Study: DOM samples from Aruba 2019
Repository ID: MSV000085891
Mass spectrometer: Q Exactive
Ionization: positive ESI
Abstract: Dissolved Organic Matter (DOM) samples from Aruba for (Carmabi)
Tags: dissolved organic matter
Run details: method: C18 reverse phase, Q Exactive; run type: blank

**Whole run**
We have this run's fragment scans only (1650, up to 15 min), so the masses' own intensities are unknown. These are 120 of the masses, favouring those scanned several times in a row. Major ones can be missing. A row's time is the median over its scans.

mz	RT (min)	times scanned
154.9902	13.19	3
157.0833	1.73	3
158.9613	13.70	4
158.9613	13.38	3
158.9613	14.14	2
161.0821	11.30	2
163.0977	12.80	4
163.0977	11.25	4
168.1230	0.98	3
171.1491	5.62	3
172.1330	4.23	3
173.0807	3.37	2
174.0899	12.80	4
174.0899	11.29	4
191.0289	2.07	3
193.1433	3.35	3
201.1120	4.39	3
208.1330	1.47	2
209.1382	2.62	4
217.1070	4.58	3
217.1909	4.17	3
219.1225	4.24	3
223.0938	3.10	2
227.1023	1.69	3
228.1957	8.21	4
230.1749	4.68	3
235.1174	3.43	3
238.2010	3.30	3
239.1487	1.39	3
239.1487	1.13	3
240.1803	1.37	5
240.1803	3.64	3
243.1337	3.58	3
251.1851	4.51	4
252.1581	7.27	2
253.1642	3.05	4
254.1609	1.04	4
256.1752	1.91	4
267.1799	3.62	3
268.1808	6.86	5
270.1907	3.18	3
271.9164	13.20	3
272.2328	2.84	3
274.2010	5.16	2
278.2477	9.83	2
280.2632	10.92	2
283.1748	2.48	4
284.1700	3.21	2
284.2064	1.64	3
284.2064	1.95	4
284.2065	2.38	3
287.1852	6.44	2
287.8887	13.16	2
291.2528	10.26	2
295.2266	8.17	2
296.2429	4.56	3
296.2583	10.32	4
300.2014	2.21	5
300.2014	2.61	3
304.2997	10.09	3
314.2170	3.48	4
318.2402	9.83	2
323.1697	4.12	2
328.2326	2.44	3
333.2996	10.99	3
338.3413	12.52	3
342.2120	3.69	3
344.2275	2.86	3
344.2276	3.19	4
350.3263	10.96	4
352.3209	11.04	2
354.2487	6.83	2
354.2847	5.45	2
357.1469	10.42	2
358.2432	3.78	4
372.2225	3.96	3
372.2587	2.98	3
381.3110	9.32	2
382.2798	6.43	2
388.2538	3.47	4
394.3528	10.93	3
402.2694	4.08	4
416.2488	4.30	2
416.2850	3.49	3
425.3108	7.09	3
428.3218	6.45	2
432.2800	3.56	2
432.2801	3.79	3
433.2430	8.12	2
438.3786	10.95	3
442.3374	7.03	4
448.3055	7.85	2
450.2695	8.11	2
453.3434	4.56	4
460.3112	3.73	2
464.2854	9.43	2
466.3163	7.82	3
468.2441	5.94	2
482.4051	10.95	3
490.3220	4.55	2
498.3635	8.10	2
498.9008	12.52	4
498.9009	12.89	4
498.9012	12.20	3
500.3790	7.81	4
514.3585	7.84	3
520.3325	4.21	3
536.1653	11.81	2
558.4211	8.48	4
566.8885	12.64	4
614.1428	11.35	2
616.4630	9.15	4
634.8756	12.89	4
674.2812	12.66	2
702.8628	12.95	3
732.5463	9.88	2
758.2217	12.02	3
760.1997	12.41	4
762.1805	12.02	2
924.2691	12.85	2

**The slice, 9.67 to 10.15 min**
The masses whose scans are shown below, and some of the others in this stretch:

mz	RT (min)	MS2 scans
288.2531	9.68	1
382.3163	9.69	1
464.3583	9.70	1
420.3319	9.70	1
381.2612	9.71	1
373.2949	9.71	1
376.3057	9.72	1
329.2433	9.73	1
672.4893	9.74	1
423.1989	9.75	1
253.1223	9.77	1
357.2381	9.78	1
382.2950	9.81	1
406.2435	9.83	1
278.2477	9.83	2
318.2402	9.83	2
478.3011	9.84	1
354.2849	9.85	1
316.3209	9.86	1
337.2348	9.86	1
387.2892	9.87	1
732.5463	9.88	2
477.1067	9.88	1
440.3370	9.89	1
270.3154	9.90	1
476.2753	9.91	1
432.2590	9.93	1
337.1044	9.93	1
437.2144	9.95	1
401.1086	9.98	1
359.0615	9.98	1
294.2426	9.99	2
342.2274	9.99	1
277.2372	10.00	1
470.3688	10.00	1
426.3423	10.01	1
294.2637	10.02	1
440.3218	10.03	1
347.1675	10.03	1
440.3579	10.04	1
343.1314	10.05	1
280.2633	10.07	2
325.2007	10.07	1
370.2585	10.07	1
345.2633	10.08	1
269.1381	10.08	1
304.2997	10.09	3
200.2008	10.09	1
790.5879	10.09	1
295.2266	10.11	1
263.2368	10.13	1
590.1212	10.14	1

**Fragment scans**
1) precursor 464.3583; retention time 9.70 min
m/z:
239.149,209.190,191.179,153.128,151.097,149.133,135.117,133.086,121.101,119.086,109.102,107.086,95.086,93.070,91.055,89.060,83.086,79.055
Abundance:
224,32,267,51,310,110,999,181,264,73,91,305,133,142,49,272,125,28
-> C24H50NO7+; most likely C24H46O7 as [M+NH4]+. No structure assigned. This scan alone may not settle the call.
Fragment ions: 239.149 C10H23O6+; 191.179 C14H23+; 153.128 C10H17O+; 151.097 C6H15O4+; 149.133 C11H17+; 135.117 C10H15+; 121.101 C9H13+; 119.086 C9H11+; 109.102 C8H13+; 107.086 C8H11+; 95.086 C7H11+; 93.070 C7H9+; 91.055 C7H7+; 83.086 C6H11+

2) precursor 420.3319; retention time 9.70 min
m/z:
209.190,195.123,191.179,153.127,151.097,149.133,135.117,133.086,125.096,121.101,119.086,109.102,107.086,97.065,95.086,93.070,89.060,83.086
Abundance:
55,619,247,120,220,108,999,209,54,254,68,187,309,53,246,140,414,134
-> C22H46NO6+; most likely C22H42O6 as [M+NH4]+. No structure assigned.
Fragment ions: 209.190 C14H25O+; 195.123 C8H19O5+; 191.179 C14H23+; 153.127 C10H17O+; 151.097 C6H15O4+; 149.133 C11H17+; 135.117 C10H15+; 125.096 C8H13O+; 121.101 C9H13+; 119.086 C9H11+; 109.102 C8H13+; 107.086 C8H11+; 97.065 C6H9O+; 95.086 C7H11+; 93.070 C7H9+; 83.086 C6H11+

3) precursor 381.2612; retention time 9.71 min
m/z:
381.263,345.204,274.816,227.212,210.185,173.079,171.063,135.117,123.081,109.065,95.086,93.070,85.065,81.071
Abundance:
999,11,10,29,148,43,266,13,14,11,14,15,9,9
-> C20H38NaO5+; most likely C20H38O5 as [M+Na]+. No structure assigned. This ion alone may not settle the call.
Fragment ions: 381.263 precursor; 173.079 C6H14NaO4+; 171.063 C6H12NaO4+; 135.117 C10H15+; 123.081 C8H11O+; 109.065 C7H9O+; 95.086 C7H11+; 93.070 C7H9+

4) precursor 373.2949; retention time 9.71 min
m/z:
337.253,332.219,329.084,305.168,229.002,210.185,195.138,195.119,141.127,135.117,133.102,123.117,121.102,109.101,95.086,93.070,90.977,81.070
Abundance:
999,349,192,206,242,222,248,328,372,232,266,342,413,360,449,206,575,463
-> By mass alone: 141.127 C9H17O+, 135.117 C10H15+, 133.102 C10H13+, 123.117 C9H15+, 121.102 C9H13+, 109.101 C8H13+, 95.086 C7H11+, 93.070 C7H9+, 81.070 C6H9+. Formula: undetermined. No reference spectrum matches.

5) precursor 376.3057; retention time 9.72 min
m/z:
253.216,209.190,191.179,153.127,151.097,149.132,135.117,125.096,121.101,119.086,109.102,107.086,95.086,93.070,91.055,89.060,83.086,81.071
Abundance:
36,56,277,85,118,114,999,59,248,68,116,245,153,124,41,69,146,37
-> Appears at about the same time as scan 3, and the two masses fit one molecule, C20H38O5, as [M+Na]+ there and [M+NH4]+ here. So this ion is probably C20H42NO5+.
Fragment ions: 191.179 C14H23+; 153.127 C10H17O+; 151.097 C6H15O4+; 149.132 C11H17+; 135.117 C10H15+; 125.096 C8H13O+; 121.101 C9H13+; 119.086 C9H11+; 109.102 C8H13+; 107.086 C8H11+; 95.086 C7H11+; 93.070 C7H9+; 91.055 C7H7+; 83.086 C6H11+

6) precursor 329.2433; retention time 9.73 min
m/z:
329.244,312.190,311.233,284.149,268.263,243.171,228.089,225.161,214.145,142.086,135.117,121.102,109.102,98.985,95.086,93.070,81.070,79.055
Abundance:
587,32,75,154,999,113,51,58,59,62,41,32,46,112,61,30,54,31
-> By mass alone: 142.086 C7H12NO2+, 95.086 C7H11+, 81.070 C6H9+. Formula: undetermined. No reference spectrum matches.

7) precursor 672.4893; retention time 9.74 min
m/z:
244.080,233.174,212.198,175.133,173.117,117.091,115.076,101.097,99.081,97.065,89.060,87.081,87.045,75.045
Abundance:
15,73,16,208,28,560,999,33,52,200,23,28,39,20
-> C33H70NO12+; most likely C33H66O12 as [M+NH4]+. No structure assigned.
Candidates for C33H66O12 [M+NH4]+, with the chance of each: CC(O)COC(C)COC(C)COC(C)COC(C)COC(C)COC(C)COC(C)COC(C)COC(C)COCC1CO1 (in silico) 13%; not listed 87%
Fragment ions: 233.174 C12H25O4+; 175.133 C9H19O3+; 117.091 C6H13O2+; 115.076 C6H11O2+; 99.081 C6H11O+; 97.065 C6H9O+

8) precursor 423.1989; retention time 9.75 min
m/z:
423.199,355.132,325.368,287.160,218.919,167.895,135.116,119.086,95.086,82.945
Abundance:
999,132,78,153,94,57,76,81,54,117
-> Composition C20H32NaO8+; not identified further. This ion alone may not settle the call.

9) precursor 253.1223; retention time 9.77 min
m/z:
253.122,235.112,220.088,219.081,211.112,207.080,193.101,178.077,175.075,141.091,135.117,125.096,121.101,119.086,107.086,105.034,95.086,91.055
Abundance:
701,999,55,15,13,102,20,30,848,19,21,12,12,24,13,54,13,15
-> C17H17O2+; most likely C17H16O2 as [M+H]+. No structure assigned.
Fragment ions: 253.122 precursor; 235.112 C17H15O+; 207.080 C15H11O+; 175.075 C11H11O2+; 105.034 C7H5O+

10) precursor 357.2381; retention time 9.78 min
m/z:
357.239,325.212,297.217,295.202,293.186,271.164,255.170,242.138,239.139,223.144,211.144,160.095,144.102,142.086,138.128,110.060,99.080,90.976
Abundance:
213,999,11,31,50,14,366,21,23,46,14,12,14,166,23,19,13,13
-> C18H33N2O5+; most likely C18H32N2O5 as [M+H]+. No structure assigned.
Fragment ions: 357.239 precursor; 325.212 C17H29N2O4+; 293.186 C16H25N2O3+; 255.170 C13H23N2O3+; 223.144 C12H19N2O2+; 142.086 C7H12NO2+

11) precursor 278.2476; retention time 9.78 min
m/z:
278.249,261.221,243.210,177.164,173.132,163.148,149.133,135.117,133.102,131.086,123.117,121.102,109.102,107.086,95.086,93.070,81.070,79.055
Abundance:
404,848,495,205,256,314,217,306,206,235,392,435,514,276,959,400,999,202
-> Composition C18H32NO+; not identified further.
Fragment ions: 278.249 precursor; 261.221 C18H29O+; 243.210 C18H27+; 177.164 C13H21+; 163.148 C12H19+; 149.133 C11H17+; 135.117 C10H15+; 133.102 C10H13+; 131.086 C10H11+; 123.117 C9H15+; 121.102 C9H13+; 109.102 C8H13+; 107.086 C8H11+; 95.086 C7H11+; 93.070 C7H9+; 81.070 C6H9+; 79.055 C6H7+

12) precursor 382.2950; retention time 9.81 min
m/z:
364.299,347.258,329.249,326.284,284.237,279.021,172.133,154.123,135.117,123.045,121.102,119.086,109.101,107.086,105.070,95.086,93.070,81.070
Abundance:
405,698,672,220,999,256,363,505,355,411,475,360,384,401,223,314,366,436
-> Composition C22H40NO4+; not identified further.
Fragment ions: 347.258 C22H35O3+; 329.249 C22H33O2+; 284.237 C20H30N+; 172.133 C9H18NO2+; 154.123 C9H16NO+; 135.117 C10H15+; 123.045 C7H7O2+; 121.102 C9H13+; 119.086 C9H11+; 109.101 C8H13+; 107.086 C8H11+; 105.070 C8H9+; 95.086 C7H11+; 93.070 C7H9+; 81.070 C6H9+

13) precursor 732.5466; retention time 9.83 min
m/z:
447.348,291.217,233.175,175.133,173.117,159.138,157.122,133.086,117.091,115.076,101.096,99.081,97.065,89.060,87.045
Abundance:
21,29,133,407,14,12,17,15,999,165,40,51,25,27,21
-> [M+NH4]+ of C36H74O13, probably PPG (12), CC(O)COC(C)COC(C)COC(C)COC(C)COC(C)COC(C)COC(C)COC(C)COC(C)COC(C)COC(C)CO.
Candidates for C36H74O13 [M+NH4]+, with the chance of each: PPG (12), CC(O)COC(C)COC(C)COC(C)COC(C)COC(C)COC(C)COC(C)COC(C)COC(C)COC(C)COC(C)CO 89%; not listed 11%
Fragment ions: 233.175 C12H25O4+; 175.133 C9H19O3+; 117.091 C6H13O2+; 115.076 C6H11O2+; 99.081 C6H11O+

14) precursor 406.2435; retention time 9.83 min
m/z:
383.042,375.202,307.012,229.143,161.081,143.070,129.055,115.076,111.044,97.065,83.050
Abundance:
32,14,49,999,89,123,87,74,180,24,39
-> C19H36NO8+; most likely C19H32O8 as [M+NH4]+. No structure assigned.
Candidates for C19H32O8 [M+NH4]+, with the chance of each: COC(=O)CCCCC(=O)OCC(C)(C)COC(=O)CCCCC(=O)OC (in silico) 12%; not listed 88%
Fragment ions: 229.143 C12H21O4+; 161.081 C7H13O4+; 143.070 C7H11O3+; 129.055 C6H9O3+; 115.076 C6H11O2+; 111.044 C6H7O2+

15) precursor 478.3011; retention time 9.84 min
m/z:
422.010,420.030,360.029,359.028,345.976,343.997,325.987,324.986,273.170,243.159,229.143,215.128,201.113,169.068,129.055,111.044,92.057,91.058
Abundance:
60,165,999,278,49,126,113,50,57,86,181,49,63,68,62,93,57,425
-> Composition C23H44NO9+; not identified further. This scan alone may not settle the call. Some main peaks are unassigned, so the spectrum may be mixed.

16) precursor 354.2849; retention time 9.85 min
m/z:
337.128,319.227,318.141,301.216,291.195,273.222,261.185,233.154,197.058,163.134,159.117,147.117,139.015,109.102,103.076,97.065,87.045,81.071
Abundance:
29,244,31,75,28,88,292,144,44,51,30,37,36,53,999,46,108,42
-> C17H40NO6+; most likely C17H36O6 as [M+NH4]+. No structure assigned. This scan alone may not settle the call.
Candidates for C17H36O6 [M+NH4]+, with the chance of each: CCCCOCCOCCOCOCCOCCOCCCC 39%; CC(C)COCCOCCOCOCCOCCOCC(C)C 10%; not listed 51%
Fragment ions: 163.134 C8H19O3+; 109.102 C8H13+; 103.076 C5H11O2+; 97.065 C6H9O+; 87.045 C4H7O2+; 81.071 C6H9+

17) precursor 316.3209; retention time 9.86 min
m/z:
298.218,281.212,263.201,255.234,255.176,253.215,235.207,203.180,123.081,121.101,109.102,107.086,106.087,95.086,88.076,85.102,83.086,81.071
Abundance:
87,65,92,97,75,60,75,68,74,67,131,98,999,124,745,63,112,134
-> Ranked ion formulas (unconfirmed): C19H42NO2+, score 0.70. Top candidate: [M+H]+ of C19H41NO2. If C19H42NO2+: peaks explained: 121.101 C9H13+, 109.102 C8H13+, 107.086 C8H11+, 106.087 C4H12NO2+, 95.086 C7H11+, 88.076 C4H10NO+, 85.102 C6H13+, 83.086 C6H11+, 81.071 C6H9+. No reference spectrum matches.

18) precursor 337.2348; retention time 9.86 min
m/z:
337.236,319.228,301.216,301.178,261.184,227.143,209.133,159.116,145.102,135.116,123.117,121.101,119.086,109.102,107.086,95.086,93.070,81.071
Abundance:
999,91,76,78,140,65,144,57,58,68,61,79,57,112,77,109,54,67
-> Composition C18H34NaO4+; not identified further. This ion alone may not settle the call.
Fragment ions: 337.236 precursor; 261.184 C15H26NaO2+; 159.116 C12H15+; 145.102 C11H13+; 135.116 C10H15+; 123.117 C9H15+; 121.101 C9H13+; 119.086 C9H11+; 109.102 C8H13+; 107.086 C8H11+; 95.086 C7H11+; 93.070 C7H9+; 81.071 C6H9+

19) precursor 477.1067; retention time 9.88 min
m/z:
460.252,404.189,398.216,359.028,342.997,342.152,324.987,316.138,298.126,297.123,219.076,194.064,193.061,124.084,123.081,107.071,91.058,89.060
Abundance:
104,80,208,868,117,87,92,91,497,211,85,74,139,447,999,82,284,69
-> By mass alone: 123.081 C8H11O+, 107.071 C4H11O3+, 89.060 C4H9O2+. Formula: undetermined. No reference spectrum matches.

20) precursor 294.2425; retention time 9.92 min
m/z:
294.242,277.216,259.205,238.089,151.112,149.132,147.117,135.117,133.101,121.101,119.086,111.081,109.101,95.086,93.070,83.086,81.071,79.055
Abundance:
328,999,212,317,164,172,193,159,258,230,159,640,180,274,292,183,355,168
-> Composition C18H32NO2+; not identified further.
Fragment ions: 294.242 precursor; 277.216 C18H29O2+; 259.205 C18H27O+; 151.112 C10H15O+; 149.132 C11H17+; 147.117 C11H15+; 135.117 C10H15+; 133.101 C10H13+; 121.101 C9H13+; 119.086 C9H11+; 111.081 C7H11O+; 109.101 C8H13+; 95.086 C7H11+; 93.070 C7H9+; 83.086 C6H11+; 81.071 C6H9+; 79.055 C6H7+

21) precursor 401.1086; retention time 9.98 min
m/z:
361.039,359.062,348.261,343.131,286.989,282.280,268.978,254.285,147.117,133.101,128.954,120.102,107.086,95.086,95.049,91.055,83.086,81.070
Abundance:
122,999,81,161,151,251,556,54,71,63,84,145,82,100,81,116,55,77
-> Precursor loses C3H6 to 359.062. By mass alone: 147.117 C11H15+, 133.101 C10H13+, 120.102 C5H14NO2+, 95.086 C7H11+, 95.049 C6H7O+, 91.055 C7H7+, 83.086 C6H11+, 81.070 C6H9+. Formula: undetermined. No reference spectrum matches.

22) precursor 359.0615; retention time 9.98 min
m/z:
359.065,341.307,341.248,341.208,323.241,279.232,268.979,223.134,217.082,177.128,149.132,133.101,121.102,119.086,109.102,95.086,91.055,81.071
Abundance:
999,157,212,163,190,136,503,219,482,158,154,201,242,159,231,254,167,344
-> By mass alone: 149.132 C11H17+, 133.101 C10H13+, 121.102 C9H13+, 119.086 C9H11+, 95.086 C7H11+, 91.055 C7H7+. Often a marker: 91.055 (benzyl or tropylium); isomers are possible. Formula: undetermined. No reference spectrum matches.

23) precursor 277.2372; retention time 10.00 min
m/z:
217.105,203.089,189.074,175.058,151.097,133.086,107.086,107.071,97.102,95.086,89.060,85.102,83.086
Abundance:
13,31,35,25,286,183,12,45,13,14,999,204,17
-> Composition C15H33O4+; not identified further. Likely class: Organooxygen compounds.
Fragment ions: 151.097 C6H15O4+; 107.071 C4H11O3+; 85.102 C6H13+

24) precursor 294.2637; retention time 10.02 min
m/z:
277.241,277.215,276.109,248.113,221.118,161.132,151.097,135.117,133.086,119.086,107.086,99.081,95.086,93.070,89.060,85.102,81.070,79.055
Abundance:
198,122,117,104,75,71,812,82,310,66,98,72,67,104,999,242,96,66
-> C15H36NO4+; most likely C15H32O4 as [M+NH4]+. No structure assigned. Likely class: Organooxygen compounds.
Candidates for C15H32O4 [M+NH4]+, with the chance of each: 2-[2-(2-nonoxyethoxy)ethoxy]ethanol, CCCCCCCCCOCCOCCOCCO 45%; 2-[2-[2-(7-methyloctoxy)ethoxy]ethoxy]ethanol, CC(C)CCCCCCOCCOCCOCCO 4%; not listed 51%
Fragment ions: 161.132 C12H17+; 151.097 C6H15O4+; 135.117 C10H15+; 119.086 C9H11+; 107.086 C8H11+; 99.081 C6H11O+; 95.086 C7H11+; 93.070 C7H9+; 85.102 C6H13+; 81.070 C6H9+; 79.055 C6H7+

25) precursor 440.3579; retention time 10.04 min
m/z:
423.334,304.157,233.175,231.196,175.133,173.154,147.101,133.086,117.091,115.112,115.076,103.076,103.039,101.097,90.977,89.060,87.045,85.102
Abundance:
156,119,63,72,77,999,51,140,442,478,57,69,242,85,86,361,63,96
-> C22H50NO7+; most likely C22H46O7 as [M+NH4]+. No structure assigned.
Candidates for C22H46O7 [M+NH4]+, with the chance of each: CCCCOCC(C)OCC(C)OCC(C)OCC(C)OCC(C)OCC(C)O 24%; CCCCOC(C)COC(C)COC(C)COC(C)COC(C)COC(C)CO 7%; not listed 69%
Fragment ions: 423.334 C22H47O7+; 233.175 C12H25O4+; 231.196 C13H27O3+; 175.133 C9H19O3+; 173.154 C10H21O2+; 147.101 C7H15O3+; 133.086 C6H13O3+; 117.091 C6H13O2+; 115.112 C7H15O+; 115.076 C6H11O2+; 103.076 C5H11O2+; 103.039 C4H7O3+; 101.097 C6H13O+; 89.060 C4H9O2+; 87.045 C4H7O2+; 85.102 C6H13+

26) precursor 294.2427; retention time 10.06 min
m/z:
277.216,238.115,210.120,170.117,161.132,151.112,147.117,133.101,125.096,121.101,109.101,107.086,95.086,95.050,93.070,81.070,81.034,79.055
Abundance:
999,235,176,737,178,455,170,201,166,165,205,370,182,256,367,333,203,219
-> Composition C18H32NO2+; not identified further.
Fragment ions: 277.216 C18H29O2+; 170.117 C9H16NO2+; 161.132 C12H17+; 151.112 C10H15O+; 147.117 C11H15+; 133.101 C10H13+; 125.096 C8H13O+; 121.101 C9H13+; 109.101 C8H13+; 107.086 C8H11+; 95.086 C7H11+; 95.050 C6H7O+; 93.070 C7H9+; 81.070 C6H9+; 81.034 C5H5O+; 79.055 C6H7+

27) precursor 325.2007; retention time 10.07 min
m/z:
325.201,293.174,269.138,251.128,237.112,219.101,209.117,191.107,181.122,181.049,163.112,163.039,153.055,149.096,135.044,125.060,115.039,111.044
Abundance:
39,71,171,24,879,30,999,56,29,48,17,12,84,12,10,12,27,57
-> Ion formula probably C18H29O5+.
Fragment ions: 325.201 precursor; 293.174 C17H25O4+; 269.138 C14H21O5+; 237.112 C13H17O4+; 209.117 C12H17O3+; 191.107 C12H15O2+; 181.049 C9H9O4+; 153.055 C8H9O3+; 111.044 C6H7O2+

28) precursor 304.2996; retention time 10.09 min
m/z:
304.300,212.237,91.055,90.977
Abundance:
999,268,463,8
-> Benzododecinium, CCCCCCCCCCCC[N+](C)(C)Cc1ccccc1 or a close isomer (C21H38N, [M]+). Likely class: Benzene and substituted derivatives.
Fragment ions: 304.300 precursor; 212.237 C14H30N+; 91.055 C7H7+

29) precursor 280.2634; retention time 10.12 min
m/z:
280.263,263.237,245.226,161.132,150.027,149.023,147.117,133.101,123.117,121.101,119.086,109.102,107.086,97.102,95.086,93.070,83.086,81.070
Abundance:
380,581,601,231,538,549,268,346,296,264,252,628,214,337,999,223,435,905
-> Composition C18H34NO+; not identified further.
Fragment ions: 280.263 precursor; 263.237 C18H31O+; 245.226 C18H29+; 147.117 C11H15+; 133.101 C10H13+; 123.117 C9H15+; 121.101 C9H13+; 119.086 C9H11+; 109.102 C8H13+; 107.086 C8H11+; 97.102 C7H13+; 95.086 C7H11+; 93.070 C7H9+; 83.086 C6H11+; 81.070 C6H9+

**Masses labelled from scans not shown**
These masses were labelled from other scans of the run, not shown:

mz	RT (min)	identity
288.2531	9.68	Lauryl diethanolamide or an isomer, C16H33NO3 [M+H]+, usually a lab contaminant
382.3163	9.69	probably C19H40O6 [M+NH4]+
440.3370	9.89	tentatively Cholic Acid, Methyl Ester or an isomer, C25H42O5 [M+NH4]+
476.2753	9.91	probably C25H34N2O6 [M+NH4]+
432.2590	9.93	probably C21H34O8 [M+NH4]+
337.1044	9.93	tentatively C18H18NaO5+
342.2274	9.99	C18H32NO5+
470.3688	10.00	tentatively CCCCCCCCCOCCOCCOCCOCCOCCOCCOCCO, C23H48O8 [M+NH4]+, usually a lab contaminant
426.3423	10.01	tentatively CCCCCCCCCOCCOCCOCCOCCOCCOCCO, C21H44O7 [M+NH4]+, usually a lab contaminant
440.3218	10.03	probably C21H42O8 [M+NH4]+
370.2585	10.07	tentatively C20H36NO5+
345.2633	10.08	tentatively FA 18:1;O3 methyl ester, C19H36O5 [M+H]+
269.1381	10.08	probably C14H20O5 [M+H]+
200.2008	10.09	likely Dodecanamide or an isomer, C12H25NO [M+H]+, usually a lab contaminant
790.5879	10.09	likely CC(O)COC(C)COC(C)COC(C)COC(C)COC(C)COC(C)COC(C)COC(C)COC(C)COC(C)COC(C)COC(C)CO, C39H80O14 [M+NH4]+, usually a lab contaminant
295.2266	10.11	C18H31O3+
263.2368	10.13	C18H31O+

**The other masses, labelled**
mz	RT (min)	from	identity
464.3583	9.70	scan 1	probably C24H46O7 [M+NH4]+, in a PEG-type series, so probably a contaminant
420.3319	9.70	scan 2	probably C22H42O6 [M+NH4]+, in a PEG-type series, so probably a contaminant
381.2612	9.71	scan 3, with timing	probably [M+Na]+ of the molecule that gives 376.3057 (C20H38O5), in a PEG-type series, so probably a contaminant
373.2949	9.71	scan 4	unknown
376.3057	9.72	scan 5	probably C20H38O5 [M+NH4]+, in a PEG-type series, so probably a contaminant
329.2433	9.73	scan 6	unknown
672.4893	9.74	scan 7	probably C33H66O12 [M+NH4]+
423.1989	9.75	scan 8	probably C20H32NaO8+
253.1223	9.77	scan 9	probably C17H16O2 [M+H]+
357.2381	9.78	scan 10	probably C18H32N2O5 [M+H]+
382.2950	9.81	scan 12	C22H40NO4+
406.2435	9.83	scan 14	probably C19H32O8 [M+NH4]+
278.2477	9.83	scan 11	C18H32NO+
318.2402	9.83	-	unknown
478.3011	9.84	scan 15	probably C23H44NO9+ (the spectrum may be mixed)
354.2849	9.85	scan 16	probably C17H36O6 [M+NH4]+
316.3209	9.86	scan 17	unknown
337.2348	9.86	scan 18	probably C18H34NaO4+
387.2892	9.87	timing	probably [M+H-2H2O]+ of the molecule that gives 440.3370 (tentatively Cholic Acid, Methyl Ester or an isomer)
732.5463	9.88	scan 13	likely PPG (12), C36H74O13 [M+NH4]+, usually a lab contaminant
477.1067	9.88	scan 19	unknown
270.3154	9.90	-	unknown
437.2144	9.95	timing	probably [M+Na]+ of the molecule that gives 432.2590 (C21H34O8)
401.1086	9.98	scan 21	unknown
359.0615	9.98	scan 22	unknown
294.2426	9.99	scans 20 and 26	C18H32NO2+
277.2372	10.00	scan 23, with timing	probably [M+H]+ of the molecule that gives 294.2637 (C15H32O4)
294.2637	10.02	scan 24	probably C15H32O4 [M+NH4]+
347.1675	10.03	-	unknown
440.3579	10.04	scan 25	probably C22H46O7 [M+NH4]+, in a PEG-type series, so probably a contaminant
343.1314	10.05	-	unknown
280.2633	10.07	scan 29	C18H34NO+
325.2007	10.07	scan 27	tentatively C18H29O5+
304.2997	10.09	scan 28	Benzododecinium or an isomer, C21H38N [M]+, usually a lab contaminant
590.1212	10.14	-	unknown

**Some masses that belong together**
- At 9.72 min, 2 masses probably come from one molecule, C20H38O5, in a PEG-type series, so probably a contaminant: 376.3057 [M+NH4]+ and 381.2612 [M+Na]+.
- At 9.89 min, 2 masses probably come from one molecule, tentatively Cholic Acid, Methyl Ester or an isomer (C25H42O5): 440.3370 [M+NH4]+ and 387.2892 [M+H-2H2O]+.
- At 9.93 min, 2 masses probably come from one molecule, C21H34O8: 432.2590 [M+NH4]+ and 437.2144 [M+Na]+.
- At 10.02 min, 2 masses probably come from one molecule, C15H32O4: 294.2637 [M+NH4]+ and 277.2372 [M+H]+.